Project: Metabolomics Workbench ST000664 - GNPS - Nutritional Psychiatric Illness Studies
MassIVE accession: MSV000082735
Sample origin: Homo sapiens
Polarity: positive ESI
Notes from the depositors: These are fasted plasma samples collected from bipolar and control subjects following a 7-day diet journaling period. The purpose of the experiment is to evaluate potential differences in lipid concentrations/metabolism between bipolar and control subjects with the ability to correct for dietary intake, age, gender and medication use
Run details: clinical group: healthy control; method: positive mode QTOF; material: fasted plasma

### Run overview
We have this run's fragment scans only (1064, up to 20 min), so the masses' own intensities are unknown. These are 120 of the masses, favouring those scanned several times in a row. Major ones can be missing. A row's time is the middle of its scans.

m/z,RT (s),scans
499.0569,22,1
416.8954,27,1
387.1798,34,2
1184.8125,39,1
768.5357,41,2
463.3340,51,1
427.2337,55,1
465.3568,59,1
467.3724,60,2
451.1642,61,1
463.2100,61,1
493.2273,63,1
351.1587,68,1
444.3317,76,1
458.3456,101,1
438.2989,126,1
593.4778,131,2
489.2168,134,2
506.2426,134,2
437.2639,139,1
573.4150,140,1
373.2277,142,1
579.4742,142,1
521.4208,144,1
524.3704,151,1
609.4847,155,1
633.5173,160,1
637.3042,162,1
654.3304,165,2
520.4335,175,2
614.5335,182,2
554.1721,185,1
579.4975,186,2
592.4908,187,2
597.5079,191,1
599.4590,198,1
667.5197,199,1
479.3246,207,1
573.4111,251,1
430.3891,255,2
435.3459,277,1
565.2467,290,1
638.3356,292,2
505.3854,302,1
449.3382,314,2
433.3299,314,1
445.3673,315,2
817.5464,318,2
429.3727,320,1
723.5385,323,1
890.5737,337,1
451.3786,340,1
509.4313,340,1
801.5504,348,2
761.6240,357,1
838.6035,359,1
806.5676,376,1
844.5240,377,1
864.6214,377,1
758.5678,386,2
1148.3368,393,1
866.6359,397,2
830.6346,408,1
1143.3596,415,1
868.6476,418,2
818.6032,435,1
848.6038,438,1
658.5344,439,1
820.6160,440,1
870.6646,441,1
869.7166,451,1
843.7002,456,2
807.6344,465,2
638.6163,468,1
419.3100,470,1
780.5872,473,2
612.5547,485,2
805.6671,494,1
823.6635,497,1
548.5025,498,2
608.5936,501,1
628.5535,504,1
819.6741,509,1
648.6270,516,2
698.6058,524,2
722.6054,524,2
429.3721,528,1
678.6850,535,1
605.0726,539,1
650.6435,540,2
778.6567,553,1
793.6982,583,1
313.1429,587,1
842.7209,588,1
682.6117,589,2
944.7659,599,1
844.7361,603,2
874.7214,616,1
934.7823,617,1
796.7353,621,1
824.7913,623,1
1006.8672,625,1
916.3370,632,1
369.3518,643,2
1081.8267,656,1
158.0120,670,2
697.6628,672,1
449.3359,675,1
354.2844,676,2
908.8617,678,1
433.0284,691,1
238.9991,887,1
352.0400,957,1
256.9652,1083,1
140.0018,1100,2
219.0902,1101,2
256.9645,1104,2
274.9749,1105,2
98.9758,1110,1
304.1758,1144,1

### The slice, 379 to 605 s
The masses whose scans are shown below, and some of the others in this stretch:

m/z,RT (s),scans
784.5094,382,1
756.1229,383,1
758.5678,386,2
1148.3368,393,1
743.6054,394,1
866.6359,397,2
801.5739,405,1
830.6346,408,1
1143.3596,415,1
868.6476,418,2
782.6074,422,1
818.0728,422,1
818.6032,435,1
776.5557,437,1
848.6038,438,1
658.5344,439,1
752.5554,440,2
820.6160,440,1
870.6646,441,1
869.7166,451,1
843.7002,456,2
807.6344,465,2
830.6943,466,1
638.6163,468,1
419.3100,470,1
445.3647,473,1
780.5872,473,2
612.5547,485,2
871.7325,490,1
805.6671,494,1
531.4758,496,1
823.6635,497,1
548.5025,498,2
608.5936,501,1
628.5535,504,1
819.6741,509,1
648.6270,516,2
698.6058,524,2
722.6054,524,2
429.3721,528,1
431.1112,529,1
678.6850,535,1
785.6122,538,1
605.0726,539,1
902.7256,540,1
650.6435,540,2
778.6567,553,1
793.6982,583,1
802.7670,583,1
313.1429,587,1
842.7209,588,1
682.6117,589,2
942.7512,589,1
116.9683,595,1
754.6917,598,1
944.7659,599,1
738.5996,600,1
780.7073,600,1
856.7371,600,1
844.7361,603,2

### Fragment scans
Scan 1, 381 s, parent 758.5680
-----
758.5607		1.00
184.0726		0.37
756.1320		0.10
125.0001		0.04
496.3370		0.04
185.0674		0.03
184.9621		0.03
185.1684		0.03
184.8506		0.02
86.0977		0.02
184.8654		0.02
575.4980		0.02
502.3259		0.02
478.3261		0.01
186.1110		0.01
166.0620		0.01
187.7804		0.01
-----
PC 34:2, C42H80NO8P, [M+H]+; phosphatidylcholine by its class-specific fragments.
Peak formulas, by exact mass: 184.0726 C5H15NO4P+ | 125.0001 C2H6O4P+

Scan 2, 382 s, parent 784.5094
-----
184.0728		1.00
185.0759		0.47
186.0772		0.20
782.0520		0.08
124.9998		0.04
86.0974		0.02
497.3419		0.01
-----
A weak lead: PC 34:5;O2, C42H74NO10P, [M+H]+. (p = 0.60).
Peak formulas, by exact mass: 184.0728 C5H15NO4P+ | 124.9998 C2H6O4P+

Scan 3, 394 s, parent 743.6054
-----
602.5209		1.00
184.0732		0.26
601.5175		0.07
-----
Lipid SM 37:2;O2 (C42H83N2O6P, [M+H]+); chains and positions are not fixed. This scan alone may not settle the call. (p = 0.91).
Peak formulas, by exact mass: 184.0732 C5H15NO4P+

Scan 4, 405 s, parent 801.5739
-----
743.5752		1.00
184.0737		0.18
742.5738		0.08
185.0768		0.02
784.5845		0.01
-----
Tentative composition C48H82O7P+. Another ion of the same compound would help confirm this. (p = 0.58).
Peak formulas, by exact mass: 743.5752 C46H80O5P+ loss of C2H2O2

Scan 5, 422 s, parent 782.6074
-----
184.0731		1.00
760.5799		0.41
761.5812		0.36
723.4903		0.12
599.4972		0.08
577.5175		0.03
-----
Tentative composition C45H85NO7P+. (p = 0.90).
Peak formulas, by exact mass: 184.0731 C5H15NO4P+

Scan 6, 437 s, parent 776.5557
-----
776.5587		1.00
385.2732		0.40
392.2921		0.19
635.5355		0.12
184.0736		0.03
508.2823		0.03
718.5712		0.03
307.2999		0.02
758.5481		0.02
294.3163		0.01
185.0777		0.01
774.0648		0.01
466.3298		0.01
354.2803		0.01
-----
Composition C45H79NO7P+; not identified further. (p = 1.00). Likely class: Glycerophospholipids.
Peak formulas, by exact mass: 776.5587 C45H79NO7P+ (precursor) | 508.2823 C27H43NO6P+ | 392.2921 C20H43NO4P+ | 307.2999 C21H39O+ | 184.0736 C5H15NO4P+

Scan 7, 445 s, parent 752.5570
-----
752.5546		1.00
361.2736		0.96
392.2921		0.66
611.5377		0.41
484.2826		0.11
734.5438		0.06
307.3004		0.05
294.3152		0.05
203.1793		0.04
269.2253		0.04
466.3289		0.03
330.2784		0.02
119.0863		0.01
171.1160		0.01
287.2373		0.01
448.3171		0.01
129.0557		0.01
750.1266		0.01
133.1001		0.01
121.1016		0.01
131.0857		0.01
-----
Lipid PE O-38:5 (C43H78NO7P, [M+H]+); chains and positions are not fixed. (p = 0.99).
Peak formulas, by exact mass: 752.5546 C43H79NO7P+ (precursor) | 611.5377 C41H71O3+ loss of C2H8NO4P | 484.2826 C25H43NO6P+ | 392.2921 C20H43NO4P+ | 361.2736 C23H37O3+ | 307.3004 C21H39O+ | 294.3152 C20H40N+ | 269.2253 C20H29+ | 203.1793 C15H23+

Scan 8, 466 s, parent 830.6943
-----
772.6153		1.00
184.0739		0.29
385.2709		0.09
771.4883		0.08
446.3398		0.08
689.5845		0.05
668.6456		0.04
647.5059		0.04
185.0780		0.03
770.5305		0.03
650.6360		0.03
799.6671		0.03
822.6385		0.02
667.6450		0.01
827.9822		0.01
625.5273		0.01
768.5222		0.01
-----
Tentative composition C48H97NO7P+.

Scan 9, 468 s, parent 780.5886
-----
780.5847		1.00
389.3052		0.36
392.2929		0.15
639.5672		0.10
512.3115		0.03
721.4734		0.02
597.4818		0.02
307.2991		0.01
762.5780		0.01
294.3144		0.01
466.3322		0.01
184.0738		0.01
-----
PE O-40:5, C45H82NO7P, [M+H]+ (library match). Sum composition; the individual chains are not resolved. (ether phosphatidylethanolamine).
Peak formulas, by exact mass: 780.5847 C45H83NO7P+ (precursor) | 389.3052 C25H41O3+ | 307.2991 C21H39O+ | 294.3144 C20H40N+

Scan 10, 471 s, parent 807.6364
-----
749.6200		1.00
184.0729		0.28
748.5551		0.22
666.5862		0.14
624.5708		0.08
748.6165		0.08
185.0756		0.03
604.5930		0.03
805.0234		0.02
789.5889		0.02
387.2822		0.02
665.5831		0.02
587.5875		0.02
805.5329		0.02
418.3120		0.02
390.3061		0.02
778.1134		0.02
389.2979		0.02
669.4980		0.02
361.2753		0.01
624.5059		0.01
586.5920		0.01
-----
Lipid SM 40:2;O2 (C45H89N2O6P, [M+Na]+); chains and positions are not fixed. (p = 0.90).
Peak formulas, by exact mass: 749.6200 C44H87NaO5P+ loss of CH2N2O

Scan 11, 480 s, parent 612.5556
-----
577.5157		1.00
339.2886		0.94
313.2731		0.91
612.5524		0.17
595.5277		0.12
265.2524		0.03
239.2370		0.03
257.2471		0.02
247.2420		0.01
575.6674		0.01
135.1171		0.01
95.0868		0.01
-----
diacylglycerol; DG 16:0_18:1; C37H70O5; [M+NH4]+.
Peak formulas, by exact mass: 612.5524 C37H74NO5+ (precursor) | 595.5277 C37H71O5+ loss of NH3 | 339.2886 C21H39O3+ | 313.2731 C19H37O3+

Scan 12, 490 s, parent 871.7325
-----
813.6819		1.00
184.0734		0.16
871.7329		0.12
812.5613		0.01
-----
Tentative composition C50H99N2O9+. Another ion of the same compound would help confirm this. (p = 0.51).
Peak formulas, by exact mass: 871.7329 C50H99N2O9+ (precursor) | 813.6819 C48H93O9+ loss of C2H6N2

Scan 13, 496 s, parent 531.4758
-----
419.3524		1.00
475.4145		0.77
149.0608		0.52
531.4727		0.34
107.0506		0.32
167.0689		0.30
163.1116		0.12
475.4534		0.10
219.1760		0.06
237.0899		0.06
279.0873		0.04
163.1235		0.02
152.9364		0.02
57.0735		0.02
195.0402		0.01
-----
Likely Irganox 1076, CCCCCCCCCCCCCCCCCCOC(=O)CCc1cc(C(C)(C)C)c(O)c(C(C)(C)C)c1 or a close isomer (C35H62O3, [M+H]+). This scan alone may not settle the call. (p = 0.74).
Structure candidates for C35H62O3 [M+H]+, most likely first: Irganox 1076, CCCCCCCCCCCCCCCCCCOC(=O)CCc1cc(C(C)(C)C)c(O)c(C(C)(C)C)c1, p=39% | octadecyl 3-(2,6-ditert-butyl-4-hydroxyphenyl)propanoate, CCCCCCCCCCCCCCCCCCOC(=O)CCc1c(C(C)(C)C)cc(O)cc1C(C)(C)C, p=6% | none of these, p=55%
Peak formulas, by exact mass: 531.4727 C35H63O3+ (precursor) | 475.4534 C32H59O2+ loss of C3H4O | 475.4145 C31H55O3+ loss of C4H8 | 419.3524 C27H47O3+ loss of C8H16 | 163.1116 C11H15O+ | 149.0608 C9H9O2+

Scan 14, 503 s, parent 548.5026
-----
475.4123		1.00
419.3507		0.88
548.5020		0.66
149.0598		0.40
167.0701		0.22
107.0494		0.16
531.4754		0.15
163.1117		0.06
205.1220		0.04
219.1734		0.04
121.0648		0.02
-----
Comes out with scan 13, and together they fit one molecule, C35H62O3, as [M+H]+ there and [M+NH4]+ here. So this ion is probably C35H66NO3+.
Peak formulas, by exact mass: 548.5020 C35H66NO3+ (precursor) | 531.4754 C35H63O3+ loss of NH3 | 475.4123 C31H55O3+ loss of C4H11N | 419.3507 C27H47O3+ loss of C8H19N | 167.0701 C9H11O3+ | 163.1117 C11H15O+ | 149.0598 C9H9O2+ | 107.0494 C7H7O+

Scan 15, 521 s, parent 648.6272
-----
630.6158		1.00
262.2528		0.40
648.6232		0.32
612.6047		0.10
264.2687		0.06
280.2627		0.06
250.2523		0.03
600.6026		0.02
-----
Composition C42H82NO3+; not identified further. (p = 1.00). Likely class: Sphingolipids.
Peak formulas, by exact mass: 648.6232 C42H82NO3+ (precursor) | 630.6158 C42H80NO2+ loss of H2O | 280.2627 C18H34NO+ | 264.2687 C18H34N+ | 262.2528 C18H32N+

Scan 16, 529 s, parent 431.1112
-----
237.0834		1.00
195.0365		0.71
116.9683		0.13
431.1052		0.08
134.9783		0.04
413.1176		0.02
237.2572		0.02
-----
Tentative formulas, best first: C21H18F3N4OS+ 0.22. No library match.

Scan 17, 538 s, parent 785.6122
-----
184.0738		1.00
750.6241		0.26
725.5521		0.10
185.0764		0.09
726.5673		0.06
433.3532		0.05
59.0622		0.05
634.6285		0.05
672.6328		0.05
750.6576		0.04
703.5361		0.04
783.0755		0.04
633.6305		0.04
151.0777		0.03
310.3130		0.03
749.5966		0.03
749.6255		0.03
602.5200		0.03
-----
A weak lead: SM 39:3;O3, C44H85N2O7P, [M+H]+. (p = 0.62).
Peak formulas, by exact mass: 725.5521 C42H78O7P+ loss of C2H8N2 | 184.0738 C5H15NO4P+

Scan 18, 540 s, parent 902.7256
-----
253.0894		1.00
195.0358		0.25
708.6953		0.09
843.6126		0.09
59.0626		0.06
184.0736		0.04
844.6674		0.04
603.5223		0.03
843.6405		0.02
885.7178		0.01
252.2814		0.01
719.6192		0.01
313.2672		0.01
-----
Tentative composition C58H96NO6+. This scan alone may not settle the call. (p = 0.70).
Peak formulas, by exact mass: 253.0894 C19H11N+•

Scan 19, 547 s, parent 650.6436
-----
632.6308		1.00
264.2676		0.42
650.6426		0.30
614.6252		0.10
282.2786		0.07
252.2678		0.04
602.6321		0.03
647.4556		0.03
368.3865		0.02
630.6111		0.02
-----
The fragments point to ceramide: Cer 18:1;O2/24:0, C42H83NO3, [M+H]+.
Peak formulas, by exact mass: 650.6426 C42H84NO3+ (precursor) | 614.6252 C42H80NO+ loss of 2 H2O | 282.2786 C18H36NO+ | 264.2676 C18H34N+

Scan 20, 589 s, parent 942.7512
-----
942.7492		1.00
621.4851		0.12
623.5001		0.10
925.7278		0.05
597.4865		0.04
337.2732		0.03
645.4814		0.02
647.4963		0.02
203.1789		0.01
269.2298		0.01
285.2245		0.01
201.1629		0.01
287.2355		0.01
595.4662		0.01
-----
Ion C61H100NO6+, likely [M+NH4]+ of C61H96O6; structure open. (p = 0.99). Likely class: Glycerolipids.
Peak formulas, by exact mass: 942.7492 C61H100NO6+ (precursor) | 925.7278 C61H97O6+ loss of NH3 | 621.4851 C41H65O4+ | 597.4865 C39H65O4+ | 337.2732 C21H37O3+ | 203.1789 C15H23+ | 201.1629 C15H21+

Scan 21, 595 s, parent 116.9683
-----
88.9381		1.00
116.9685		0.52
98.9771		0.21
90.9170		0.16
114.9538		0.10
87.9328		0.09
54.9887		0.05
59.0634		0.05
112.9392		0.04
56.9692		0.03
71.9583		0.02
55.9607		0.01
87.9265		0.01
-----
Likely inorganic or metal-containing ion. (p = 0.80)

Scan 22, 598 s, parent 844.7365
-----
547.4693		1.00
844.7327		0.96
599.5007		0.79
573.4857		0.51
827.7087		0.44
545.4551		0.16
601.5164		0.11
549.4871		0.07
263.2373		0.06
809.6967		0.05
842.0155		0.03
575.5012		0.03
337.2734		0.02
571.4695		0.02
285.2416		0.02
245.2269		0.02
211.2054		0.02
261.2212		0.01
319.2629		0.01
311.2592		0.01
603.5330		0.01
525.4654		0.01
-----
Lipid: TG 50:4 (C53H94O6, [M+NH4]+). Only the total of carbons and double bonds is known.
Peak formulas, by exact mass: 844.7327 C53H98NO6+ (precursor) | 827.7087 C53H95O6+ loss of NH3 | 601.5164 C39H69O4+ | 599.5007 C39H67O4+ | 573.4857 C37H65O4+ | 549.4871 C35H65O4+ | 545.4551 C35H61O4+ | 263.2373 C18H31O+

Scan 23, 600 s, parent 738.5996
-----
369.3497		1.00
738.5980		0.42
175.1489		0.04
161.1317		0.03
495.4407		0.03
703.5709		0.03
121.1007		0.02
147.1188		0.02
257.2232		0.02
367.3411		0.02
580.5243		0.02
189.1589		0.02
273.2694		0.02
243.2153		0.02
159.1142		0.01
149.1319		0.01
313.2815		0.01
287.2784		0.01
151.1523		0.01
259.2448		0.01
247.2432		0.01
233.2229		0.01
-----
Composition C47H80NO5+; not identified further. This scan alone may not settle the call.

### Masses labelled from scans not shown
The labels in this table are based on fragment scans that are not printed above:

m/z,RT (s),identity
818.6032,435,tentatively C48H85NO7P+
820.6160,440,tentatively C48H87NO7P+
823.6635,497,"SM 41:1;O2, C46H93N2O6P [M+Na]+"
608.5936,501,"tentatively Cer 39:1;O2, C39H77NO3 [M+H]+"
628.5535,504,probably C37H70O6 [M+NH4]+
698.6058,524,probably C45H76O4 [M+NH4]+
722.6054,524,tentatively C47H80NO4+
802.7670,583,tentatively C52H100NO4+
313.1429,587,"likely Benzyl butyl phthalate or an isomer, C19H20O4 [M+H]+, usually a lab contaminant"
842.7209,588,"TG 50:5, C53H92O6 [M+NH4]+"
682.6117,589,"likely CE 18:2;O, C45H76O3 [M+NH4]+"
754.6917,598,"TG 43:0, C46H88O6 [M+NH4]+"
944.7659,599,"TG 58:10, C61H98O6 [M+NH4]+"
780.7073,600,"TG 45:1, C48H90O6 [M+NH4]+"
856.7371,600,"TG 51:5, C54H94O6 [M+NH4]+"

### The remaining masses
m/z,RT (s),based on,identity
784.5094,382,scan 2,"tentatively PC 34:5;O2, C42H74NO10P [M+H]+"
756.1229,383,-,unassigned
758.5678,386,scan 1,"PC 34:2, C42H80NO8P [M+H]+"
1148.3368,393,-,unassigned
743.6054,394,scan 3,"likely SM 37:2;O2, C42H83N2O6P [M+H]+"
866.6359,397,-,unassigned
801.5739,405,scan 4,tentatively C48H82O7P+
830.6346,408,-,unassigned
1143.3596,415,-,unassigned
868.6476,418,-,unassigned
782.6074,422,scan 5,tentatively C45H85NO7P+
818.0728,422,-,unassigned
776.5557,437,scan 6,C45H79NO7P+
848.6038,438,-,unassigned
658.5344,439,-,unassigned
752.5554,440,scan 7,"PE O-38:5, C43H78NO7P [M+H]+"
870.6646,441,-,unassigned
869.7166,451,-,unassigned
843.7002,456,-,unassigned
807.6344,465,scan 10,"SM 40:2;O2, C45H89N2O6P [M+Na]+"
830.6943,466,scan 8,tentatively C48H97NO7P+
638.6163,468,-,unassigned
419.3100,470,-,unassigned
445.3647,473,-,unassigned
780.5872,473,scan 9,"putatively PE O-40:5, C45H82NO7P [M+H]+"
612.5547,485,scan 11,"DG 16:0_18:1, C37H70O5 [M+NH4]+"
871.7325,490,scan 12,tentatively C50H99N2O9+
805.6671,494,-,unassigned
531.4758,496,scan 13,"likely Irganox 1076 or an isomer, C35H62O3 [M+H]+, usually a lab contaminant"
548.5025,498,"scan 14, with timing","probably [M+NH4]+ of the molecule that gives 531.4758 (likely Irganox 1076 or an isomer), usually a lab contaminant"
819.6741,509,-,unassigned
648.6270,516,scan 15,C42H82NO3+
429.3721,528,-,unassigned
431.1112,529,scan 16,unassigned
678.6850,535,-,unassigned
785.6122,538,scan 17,"tentatively SM 39:3;O3, C44H85N2O7P [M+H]+"
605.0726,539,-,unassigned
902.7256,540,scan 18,tentatively C58H96NO6+
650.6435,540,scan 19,"Cer 18:1;O2/24:0, C42H83NO3 [M+H]+"
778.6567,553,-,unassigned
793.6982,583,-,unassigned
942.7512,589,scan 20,probably C61H96O6 [M+NH4]+
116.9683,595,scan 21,probably an inorganic or metal-containing ion
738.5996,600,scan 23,probably C47H80NO5+
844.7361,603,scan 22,"TG 50:4, C53H94O6 [M+NH4]+"

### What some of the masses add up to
- At 496 s, 2 masses probably come from one molecule, likely Irganox 1076 or an isomer (C35H62O3), usually a lab contaminant: 531.4758 [M+H]+ and 548.5025 [M+NH4]+.